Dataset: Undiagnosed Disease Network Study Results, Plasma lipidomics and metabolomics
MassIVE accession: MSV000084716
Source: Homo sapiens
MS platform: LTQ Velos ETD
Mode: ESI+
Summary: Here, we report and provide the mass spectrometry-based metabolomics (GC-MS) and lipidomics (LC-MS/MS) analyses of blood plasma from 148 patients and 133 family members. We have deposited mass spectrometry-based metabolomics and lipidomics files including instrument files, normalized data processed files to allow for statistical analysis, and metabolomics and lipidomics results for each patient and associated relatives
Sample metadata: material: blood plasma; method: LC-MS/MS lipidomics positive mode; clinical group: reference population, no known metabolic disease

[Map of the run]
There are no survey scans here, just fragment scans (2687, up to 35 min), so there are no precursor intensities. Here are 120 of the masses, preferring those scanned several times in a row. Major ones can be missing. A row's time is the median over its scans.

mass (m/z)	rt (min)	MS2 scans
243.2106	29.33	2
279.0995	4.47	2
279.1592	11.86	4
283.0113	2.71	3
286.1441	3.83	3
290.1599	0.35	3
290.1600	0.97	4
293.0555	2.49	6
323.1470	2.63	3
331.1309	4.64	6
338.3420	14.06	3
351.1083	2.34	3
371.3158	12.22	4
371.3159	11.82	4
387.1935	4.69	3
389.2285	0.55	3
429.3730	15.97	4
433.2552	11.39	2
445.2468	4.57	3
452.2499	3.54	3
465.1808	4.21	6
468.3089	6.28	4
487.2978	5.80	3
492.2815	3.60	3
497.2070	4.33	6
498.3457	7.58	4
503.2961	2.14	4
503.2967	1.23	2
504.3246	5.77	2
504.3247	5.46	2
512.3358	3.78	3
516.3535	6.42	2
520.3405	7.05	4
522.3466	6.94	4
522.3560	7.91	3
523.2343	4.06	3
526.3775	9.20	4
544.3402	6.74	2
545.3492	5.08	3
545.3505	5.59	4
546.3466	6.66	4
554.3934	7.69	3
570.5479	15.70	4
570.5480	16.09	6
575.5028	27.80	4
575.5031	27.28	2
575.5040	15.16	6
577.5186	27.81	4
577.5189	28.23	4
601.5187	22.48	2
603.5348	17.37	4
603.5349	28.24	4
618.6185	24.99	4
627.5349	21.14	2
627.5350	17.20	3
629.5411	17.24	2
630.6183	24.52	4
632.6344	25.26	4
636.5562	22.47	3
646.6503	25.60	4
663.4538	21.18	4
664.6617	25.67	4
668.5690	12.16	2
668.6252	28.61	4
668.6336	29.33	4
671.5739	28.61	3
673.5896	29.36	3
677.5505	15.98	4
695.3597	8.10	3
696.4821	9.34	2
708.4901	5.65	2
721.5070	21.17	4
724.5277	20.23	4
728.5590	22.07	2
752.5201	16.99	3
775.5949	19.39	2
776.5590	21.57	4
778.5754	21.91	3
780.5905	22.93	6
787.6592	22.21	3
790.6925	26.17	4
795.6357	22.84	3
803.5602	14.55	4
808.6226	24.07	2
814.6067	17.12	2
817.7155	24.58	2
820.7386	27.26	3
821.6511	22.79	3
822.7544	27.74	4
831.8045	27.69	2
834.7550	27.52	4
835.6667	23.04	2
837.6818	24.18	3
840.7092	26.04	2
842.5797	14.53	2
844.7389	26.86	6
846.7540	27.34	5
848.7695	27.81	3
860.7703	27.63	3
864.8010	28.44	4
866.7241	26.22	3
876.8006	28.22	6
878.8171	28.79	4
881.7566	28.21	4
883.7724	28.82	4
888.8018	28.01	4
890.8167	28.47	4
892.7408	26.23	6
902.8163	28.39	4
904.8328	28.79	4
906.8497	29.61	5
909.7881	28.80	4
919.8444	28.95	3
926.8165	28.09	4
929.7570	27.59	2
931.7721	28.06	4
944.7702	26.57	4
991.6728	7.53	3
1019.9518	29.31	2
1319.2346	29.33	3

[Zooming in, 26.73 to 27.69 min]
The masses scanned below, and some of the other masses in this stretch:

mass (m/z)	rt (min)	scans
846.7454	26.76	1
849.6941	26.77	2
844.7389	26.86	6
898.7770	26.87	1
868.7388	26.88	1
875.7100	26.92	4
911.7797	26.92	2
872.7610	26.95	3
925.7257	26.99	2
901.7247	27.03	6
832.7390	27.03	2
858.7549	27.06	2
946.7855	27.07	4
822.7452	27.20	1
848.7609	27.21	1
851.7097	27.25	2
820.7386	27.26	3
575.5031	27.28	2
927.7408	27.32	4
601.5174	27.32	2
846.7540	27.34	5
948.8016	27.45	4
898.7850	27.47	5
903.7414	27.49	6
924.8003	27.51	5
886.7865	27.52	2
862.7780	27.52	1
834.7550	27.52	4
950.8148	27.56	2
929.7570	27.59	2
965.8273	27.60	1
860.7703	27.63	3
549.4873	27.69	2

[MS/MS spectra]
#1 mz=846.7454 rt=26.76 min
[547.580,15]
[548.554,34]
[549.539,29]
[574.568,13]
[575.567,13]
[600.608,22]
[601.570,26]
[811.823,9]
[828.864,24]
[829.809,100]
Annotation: Composition C53H98NO6+; not identified further. What was isolated is the M+2 isotope of that ion.

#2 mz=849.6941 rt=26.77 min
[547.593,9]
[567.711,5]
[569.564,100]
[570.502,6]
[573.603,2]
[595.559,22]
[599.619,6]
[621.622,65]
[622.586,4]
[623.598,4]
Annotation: Tentative composition C53H94NaO6+.

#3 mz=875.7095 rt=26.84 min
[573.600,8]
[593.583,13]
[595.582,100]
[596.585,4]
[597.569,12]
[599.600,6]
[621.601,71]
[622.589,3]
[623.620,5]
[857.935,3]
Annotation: Tentative composition C55H96NaO6+.
Peak assignments:
- m/z 621.601 C44H77O+
- m/z 599.600 C38H79O4+
- m/z 573.600 C40H77O+

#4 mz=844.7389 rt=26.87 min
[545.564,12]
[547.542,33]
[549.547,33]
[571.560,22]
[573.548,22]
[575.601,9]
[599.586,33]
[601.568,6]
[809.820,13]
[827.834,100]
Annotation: Composition C53H98NO6+; not identified further. This scan alone may not settle the call. Much of the strong signal is not assigned to this ion.

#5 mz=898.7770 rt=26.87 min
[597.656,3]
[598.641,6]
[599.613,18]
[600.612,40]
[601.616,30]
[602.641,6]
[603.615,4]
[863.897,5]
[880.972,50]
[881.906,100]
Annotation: Composition C57H102NO6+; not identified further. What was isolated is the M+2 isotope of that ion.

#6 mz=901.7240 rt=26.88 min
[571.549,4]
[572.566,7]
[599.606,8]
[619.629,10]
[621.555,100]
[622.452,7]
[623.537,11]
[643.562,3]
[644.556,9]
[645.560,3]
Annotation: Composition C57H98NaO6+; not identified further. This scan alone may not settle the call.

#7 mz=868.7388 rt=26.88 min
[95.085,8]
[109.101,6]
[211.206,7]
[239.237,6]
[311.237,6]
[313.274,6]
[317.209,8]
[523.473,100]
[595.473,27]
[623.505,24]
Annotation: triacylglycerol; TG 52:6; C55H94O6; [M+NH4]+.
Peak assignments:
- m/z 623.505 C41H67O4+
- m/z 595.473 C39H63O4+
- m/z 523.473 C33H63O4+
- m/z 313.274 C19H37O3+
- m/z 311.237 C22H31O+
- m/z 239.237 C16H31O+
- m/z 211.206 C14H27O+
- m/z 109.101 C8H13+
- m/z 95.085 C7H11+

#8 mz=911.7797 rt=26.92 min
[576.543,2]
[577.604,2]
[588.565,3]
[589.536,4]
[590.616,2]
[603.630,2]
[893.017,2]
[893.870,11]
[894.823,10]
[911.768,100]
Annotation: Tentative composition C57H103N2O6+. Another ion of the same compound would help confirm this.

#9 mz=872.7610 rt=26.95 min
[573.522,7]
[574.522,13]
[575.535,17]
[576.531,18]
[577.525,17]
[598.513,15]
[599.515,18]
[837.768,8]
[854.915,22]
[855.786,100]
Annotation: Composition C55H100NO6+; not identified further. What was isolated is the M+2 isotope of that ion.

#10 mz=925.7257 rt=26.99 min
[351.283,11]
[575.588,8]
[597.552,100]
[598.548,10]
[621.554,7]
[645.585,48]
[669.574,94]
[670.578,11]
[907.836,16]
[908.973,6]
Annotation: Composition C59H98NaO6+; not identified further. This scan alone may not settle the call.

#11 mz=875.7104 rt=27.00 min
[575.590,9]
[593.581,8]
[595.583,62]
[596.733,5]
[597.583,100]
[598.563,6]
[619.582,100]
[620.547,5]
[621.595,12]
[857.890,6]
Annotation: C55H96NaO6+; most likely C55H96O6 as [M+Na]+. No structure assigned. Confidence 0.89. Likely class: Glycerolipids. This scan alone may not settle the call.
Peak assignments:
- m/z 597.583 C38H77O4+
- m/z 595.583 C42H75O+

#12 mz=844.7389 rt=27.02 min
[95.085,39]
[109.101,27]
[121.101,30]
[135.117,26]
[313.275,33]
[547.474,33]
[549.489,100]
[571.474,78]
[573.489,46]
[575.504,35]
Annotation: Level 3: TG 50:4 | C53H94O6 | [M+NH4]+.
Peak assignments:
- m/z 575.504 C37H67O4+
- m/z 573.489 C37H65O4+
- m/z 571.474 C37H63O4+
- m/z 549.489 C35H65O4+
- m/z 547.474 C35H63O4+
- m/z 313.275 C19H37O3+
- m/z 135.117 C10H15+
- m/z 121.101 C9H13+
- m/z 109.101 C8H13+
- m/z 95.085 C7H11+

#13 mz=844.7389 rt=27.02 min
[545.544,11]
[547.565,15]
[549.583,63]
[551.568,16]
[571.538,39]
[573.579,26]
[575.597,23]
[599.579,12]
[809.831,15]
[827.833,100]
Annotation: Tentative composition C53H98NO6+. Much of the strong signal is not assigned to this ion.

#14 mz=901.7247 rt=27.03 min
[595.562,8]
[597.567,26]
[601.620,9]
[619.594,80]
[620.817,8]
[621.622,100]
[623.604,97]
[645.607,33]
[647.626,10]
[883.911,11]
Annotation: Composition C57H98NaO6+; not identified further. This scan alone may not settle the call.

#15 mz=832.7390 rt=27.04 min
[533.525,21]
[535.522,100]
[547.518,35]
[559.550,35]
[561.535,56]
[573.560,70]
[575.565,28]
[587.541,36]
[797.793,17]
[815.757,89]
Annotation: Tentative composition C52H98NO6+.

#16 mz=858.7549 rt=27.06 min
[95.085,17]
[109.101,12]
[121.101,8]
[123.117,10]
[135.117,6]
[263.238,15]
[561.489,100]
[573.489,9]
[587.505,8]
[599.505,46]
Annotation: Lipid: TG 51:4 (C54H96O6, [M+NH4]+).
Peak assignments:
- m/z 599.505 C39H67O4+
- m/z 587.505 C38H67O4+
- m/z 573.489 C37H65O4+
- m/z 561.489 C36H65O4+
- m/z 263.238 C18H31O+
- m/z 135.117 C10H15+
- m/z 123.117 C9H15+
- m/z 121.101 C9H13+
- m/z 109.101 C8H13+
- m/z 95.085 C7H11+

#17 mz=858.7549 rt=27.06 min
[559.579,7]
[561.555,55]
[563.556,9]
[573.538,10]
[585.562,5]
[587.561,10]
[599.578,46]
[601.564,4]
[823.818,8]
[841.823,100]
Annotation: Composition C54H100NO6+; not identified further. This scan alone may not settle the call.

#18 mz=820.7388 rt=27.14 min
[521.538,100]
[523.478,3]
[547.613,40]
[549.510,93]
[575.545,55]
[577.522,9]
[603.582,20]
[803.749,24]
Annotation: Composition C51H98NO6+; not identified further. This scan alone may not settle the call.

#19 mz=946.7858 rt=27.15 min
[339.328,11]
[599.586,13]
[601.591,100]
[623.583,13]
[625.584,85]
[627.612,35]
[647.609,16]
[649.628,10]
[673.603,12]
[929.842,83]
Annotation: C61H104NO6+; most likely C61H100O6 as [M+NH4]+. No structure assigned.

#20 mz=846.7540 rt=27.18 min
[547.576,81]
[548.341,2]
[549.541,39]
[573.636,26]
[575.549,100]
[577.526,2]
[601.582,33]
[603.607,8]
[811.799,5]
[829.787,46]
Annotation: Tentative composition C53H100NO6+.

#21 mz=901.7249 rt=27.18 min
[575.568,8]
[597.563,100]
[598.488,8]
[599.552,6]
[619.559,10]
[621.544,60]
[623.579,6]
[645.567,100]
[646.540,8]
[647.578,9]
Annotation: Composition C57H98NaO6+; not identified further. Confidence 0.96. Likely class: Glycerolipids. This scan alone may not settle the call.
Peak assignments:
- m/z 647.578 C45H75O2+
- m/z 623.579 C43H75O2+
- m/z 597.563 C41H73O2+

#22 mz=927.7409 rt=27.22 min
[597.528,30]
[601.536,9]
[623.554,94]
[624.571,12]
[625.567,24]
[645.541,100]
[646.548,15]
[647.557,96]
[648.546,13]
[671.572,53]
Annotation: C59H100NaO6+; most likely C59H100O6 as [M+Na]+. No structure assigned. Confidence 0.90. Likely class: Glycerolipids. This scan alone may not settle the call.
Peak assignments:
- m/z 671.572 C45H76NaO2+
- m/z 647.557 C39H76NaO5+
- m/z 645.541 C39H74NaO5+
- m/z 601.536 C43H69O+

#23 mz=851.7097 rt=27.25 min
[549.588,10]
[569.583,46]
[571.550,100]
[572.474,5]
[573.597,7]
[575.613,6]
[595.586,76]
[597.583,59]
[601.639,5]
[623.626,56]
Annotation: Composition C53H96NaO6+; not identified further. This scan alone may not settle the call.

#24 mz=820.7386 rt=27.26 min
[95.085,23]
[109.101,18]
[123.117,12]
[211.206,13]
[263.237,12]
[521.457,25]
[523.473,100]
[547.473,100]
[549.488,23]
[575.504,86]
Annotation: Level 3: TG 48:2 | C51H94O6 | [M+NH4]+.
Peak assignments:
- m/z 575.504 C37H67O4+
- m/z 549.488 C35H65O4+
- m/z 547.473 C35H63O4+
- m/z 523.473 C33H63O4+
- m/z 521.457 C33H61O4+
- m/z 263.237 C18H31O+
- m/z 211.206 C14H27O+
- m/z 123.117 C9H15+
- m/z 109.101 C8H13+
- m/z 95.085 C7H11+

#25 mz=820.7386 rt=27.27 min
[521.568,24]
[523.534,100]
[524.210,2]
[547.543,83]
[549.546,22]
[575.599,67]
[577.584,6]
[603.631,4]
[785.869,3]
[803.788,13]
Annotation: Composition C51H98NO6+; not identified further. Confidence 0.98. Likely class: Glycerolipids. This scan alone may not settle the call.
Peak assignments:
- m/z 547.543 C37H71O2+
- m/z 521.568 C36H73O+

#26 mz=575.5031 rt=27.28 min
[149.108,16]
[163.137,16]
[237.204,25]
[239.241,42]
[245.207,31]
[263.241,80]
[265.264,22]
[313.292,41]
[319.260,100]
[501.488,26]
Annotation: Composition C37H67O4+; not identified further. This scan alone may not settle the call.

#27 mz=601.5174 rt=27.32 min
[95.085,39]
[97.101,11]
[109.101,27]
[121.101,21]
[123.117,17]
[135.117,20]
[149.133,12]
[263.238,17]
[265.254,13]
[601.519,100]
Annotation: C39H69O4+; most likely C39H70O5 as [M+H-H2O]+. No structure assigned. Confidence 0.85.
Peak assignments:
- m/z 601.519 precursor
- m/z 265.254 C18H33O+
- m/z 263.238 C18H31O+
- m/z 149.133 C11H17+
- m/z 135.117 C10H15+
- m/z 123.117 C9H15+
- m/z 121.101 C9H13+
- m/z 109.101 C8H13+
- m/z 97.101 C7H13+
- m/z 95.085 C7H11+

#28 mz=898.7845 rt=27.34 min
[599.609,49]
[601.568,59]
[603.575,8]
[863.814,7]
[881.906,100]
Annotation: Tentative composition C57H104NO6+.

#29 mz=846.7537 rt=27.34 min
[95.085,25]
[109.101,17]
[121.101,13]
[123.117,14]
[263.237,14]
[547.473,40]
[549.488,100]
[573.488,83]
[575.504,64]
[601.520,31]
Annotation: Level 3: TG 50:3 | C53H96O6 | [M+NH4]+.
Peak assignments:
- m/z 601.520 C39H69O4+
- m/z 575.504 C37H67O4+
- m/z 573.488 C37H65O4+
- m/z 549.488 C35H65O4+
- m/z 547.473 C35H63O4+
- m/z 263.237 C18H31O+
- m/z 123.117 C9H15+
- m/z 121.101 C9H13+
- m/z 109.101 C8H13+
- m/z 95.085 C7H11+

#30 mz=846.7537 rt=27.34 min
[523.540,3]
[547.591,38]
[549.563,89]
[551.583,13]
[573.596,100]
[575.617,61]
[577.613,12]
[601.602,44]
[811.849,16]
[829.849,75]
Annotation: Tentative composition C53H100NO6+.

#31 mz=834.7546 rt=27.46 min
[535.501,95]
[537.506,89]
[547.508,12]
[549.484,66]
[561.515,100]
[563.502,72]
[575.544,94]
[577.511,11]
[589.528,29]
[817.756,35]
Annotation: Tentative composition C52H100NO6+.

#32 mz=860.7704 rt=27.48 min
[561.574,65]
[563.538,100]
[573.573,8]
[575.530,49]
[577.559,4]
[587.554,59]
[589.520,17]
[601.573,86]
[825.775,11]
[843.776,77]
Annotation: Tentative composition C54H102NO6+.

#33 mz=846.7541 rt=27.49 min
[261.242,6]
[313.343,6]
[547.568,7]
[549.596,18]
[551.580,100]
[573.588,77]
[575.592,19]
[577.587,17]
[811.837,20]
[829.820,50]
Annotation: Composition C53H100NO6+; not identified further. This scan alone may not settle the call.

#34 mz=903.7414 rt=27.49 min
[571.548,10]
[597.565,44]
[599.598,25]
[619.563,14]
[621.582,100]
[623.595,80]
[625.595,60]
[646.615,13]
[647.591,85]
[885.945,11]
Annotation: Tentative composition C57H100NaO6+.
Peak assignments:
- m/z 625.595 C43H77O2+
- m/z 623.595 C40H79O4+
- m/z 619.563 C38H76NaO4+
- m/z 599.598 C38H79O4+
- m/z 571.548 C39H71O2+

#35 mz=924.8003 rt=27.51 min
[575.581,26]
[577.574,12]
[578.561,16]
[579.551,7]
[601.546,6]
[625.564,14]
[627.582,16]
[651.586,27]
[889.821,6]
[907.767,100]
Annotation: Composition C59H106NO6+; not identified further. This scan alone may not settle the call.

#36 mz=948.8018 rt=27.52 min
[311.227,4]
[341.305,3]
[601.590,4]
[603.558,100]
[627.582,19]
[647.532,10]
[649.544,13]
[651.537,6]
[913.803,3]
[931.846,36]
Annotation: Tentative composition C61H106NO6+.
Peak assignments:
- m/z 651.537 C43H71O4+
- m/z 649.544 C43H71NO3+•
- m/z 603.558 C36H75O6+
- m/z 601.590 C41H77O2+

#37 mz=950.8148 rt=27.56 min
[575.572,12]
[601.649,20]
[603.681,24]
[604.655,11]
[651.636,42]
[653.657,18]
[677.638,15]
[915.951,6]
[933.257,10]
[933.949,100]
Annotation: Tentative composition C61H108NO6+. This scan alone may not settle the call.

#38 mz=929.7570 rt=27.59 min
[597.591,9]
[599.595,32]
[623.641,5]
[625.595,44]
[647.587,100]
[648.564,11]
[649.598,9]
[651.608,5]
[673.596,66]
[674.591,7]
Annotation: Composition C59H102NaO6+; not identified further. This scan alone may not settle the call.

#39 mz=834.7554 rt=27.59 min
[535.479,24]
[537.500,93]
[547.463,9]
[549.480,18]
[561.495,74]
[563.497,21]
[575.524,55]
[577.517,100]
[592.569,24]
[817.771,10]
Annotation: Composition C52H100NO6+; not identified further. This scan alone may not settle the call.

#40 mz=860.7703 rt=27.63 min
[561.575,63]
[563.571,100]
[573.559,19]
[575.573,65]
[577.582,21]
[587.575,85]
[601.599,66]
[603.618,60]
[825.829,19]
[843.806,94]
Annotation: Tentative composition C54H102NO6+.

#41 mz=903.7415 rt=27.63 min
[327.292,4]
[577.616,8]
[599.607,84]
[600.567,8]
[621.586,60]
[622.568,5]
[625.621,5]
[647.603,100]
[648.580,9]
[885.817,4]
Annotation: Composition C57H100NaO6+; not identified further. This scan alone may not settle the call.

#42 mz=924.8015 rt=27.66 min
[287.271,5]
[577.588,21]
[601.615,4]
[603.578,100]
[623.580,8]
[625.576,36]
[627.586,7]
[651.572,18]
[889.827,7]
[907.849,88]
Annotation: Composition C59H106NO6+; not identified further. This scan alone may not settle the call.

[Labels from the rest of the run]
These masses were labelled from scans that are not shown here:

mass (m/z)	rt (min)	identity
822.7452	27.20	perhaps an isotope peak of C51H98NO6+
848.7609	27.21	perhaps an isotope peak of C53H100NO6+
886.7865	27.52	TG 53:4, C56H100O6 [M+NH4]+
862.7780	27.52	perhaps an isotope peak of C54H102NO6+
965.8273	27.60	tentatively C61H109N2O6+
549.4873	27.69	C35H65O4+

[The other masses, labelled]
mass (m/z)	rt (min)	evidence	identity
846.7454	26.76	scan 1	perhaps an isotope peak of C53H98NO6+
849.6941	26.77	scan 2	tentatively C53H94NaO6+
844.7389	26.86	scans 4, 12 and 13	TG 50:4, C53H94O6 [M+NH4]+
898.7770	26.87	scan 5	perhaps an isotope peak of C57H102NO6+
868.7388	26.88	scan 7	TG 52:6, C55H94O6 [M+NH4]+
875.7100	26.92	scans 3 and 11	probably C55H96O6 [M+Na]+
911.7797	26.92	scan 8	tentatively C57H103N2O6+
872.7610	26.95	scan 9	perhaps an isotope peak of C55H100NO6+
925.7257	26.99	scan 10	probably C59H98NaO6+
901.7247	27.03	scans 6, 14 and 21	probably C57H98NaO6+
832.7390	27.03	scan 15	tentatively C52H98NO6+
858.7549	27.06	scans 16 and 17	TG 51:4, C54H96O6 [M+NH4]+
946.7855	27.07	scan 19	probably C61H100O6 [M+NH4]+
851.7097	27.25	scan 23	probably C53H96NaO6+
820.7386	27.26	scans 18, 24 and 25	TG 48:2, C51H94O6 [M+NH4]+
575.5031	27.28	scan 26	probably C37H67O4+
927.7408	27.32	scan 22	probably C59H100O6 [M+Na]+
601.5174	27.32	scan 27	probably C39H70O5 [M+H-H2O]+
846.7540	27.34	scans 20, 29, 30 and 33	TG 50:3, C53H96O6 [M+NH4]+
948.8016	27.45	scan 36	tentatively C61H106NO6+
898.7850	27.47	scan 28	tentatively C57H104NO6+
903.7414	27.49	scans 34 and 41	tentatively C57H100NaO6+
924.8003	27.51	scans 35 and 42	probably C59H106NO6+
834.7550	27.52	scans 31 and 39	tentatively C52H100NO6+
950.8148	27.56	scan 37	tentatively C61H108NO6+
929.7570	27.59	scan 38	probably C59H102NaO6+
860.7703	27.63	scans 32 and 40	tentatively C54H102NO6+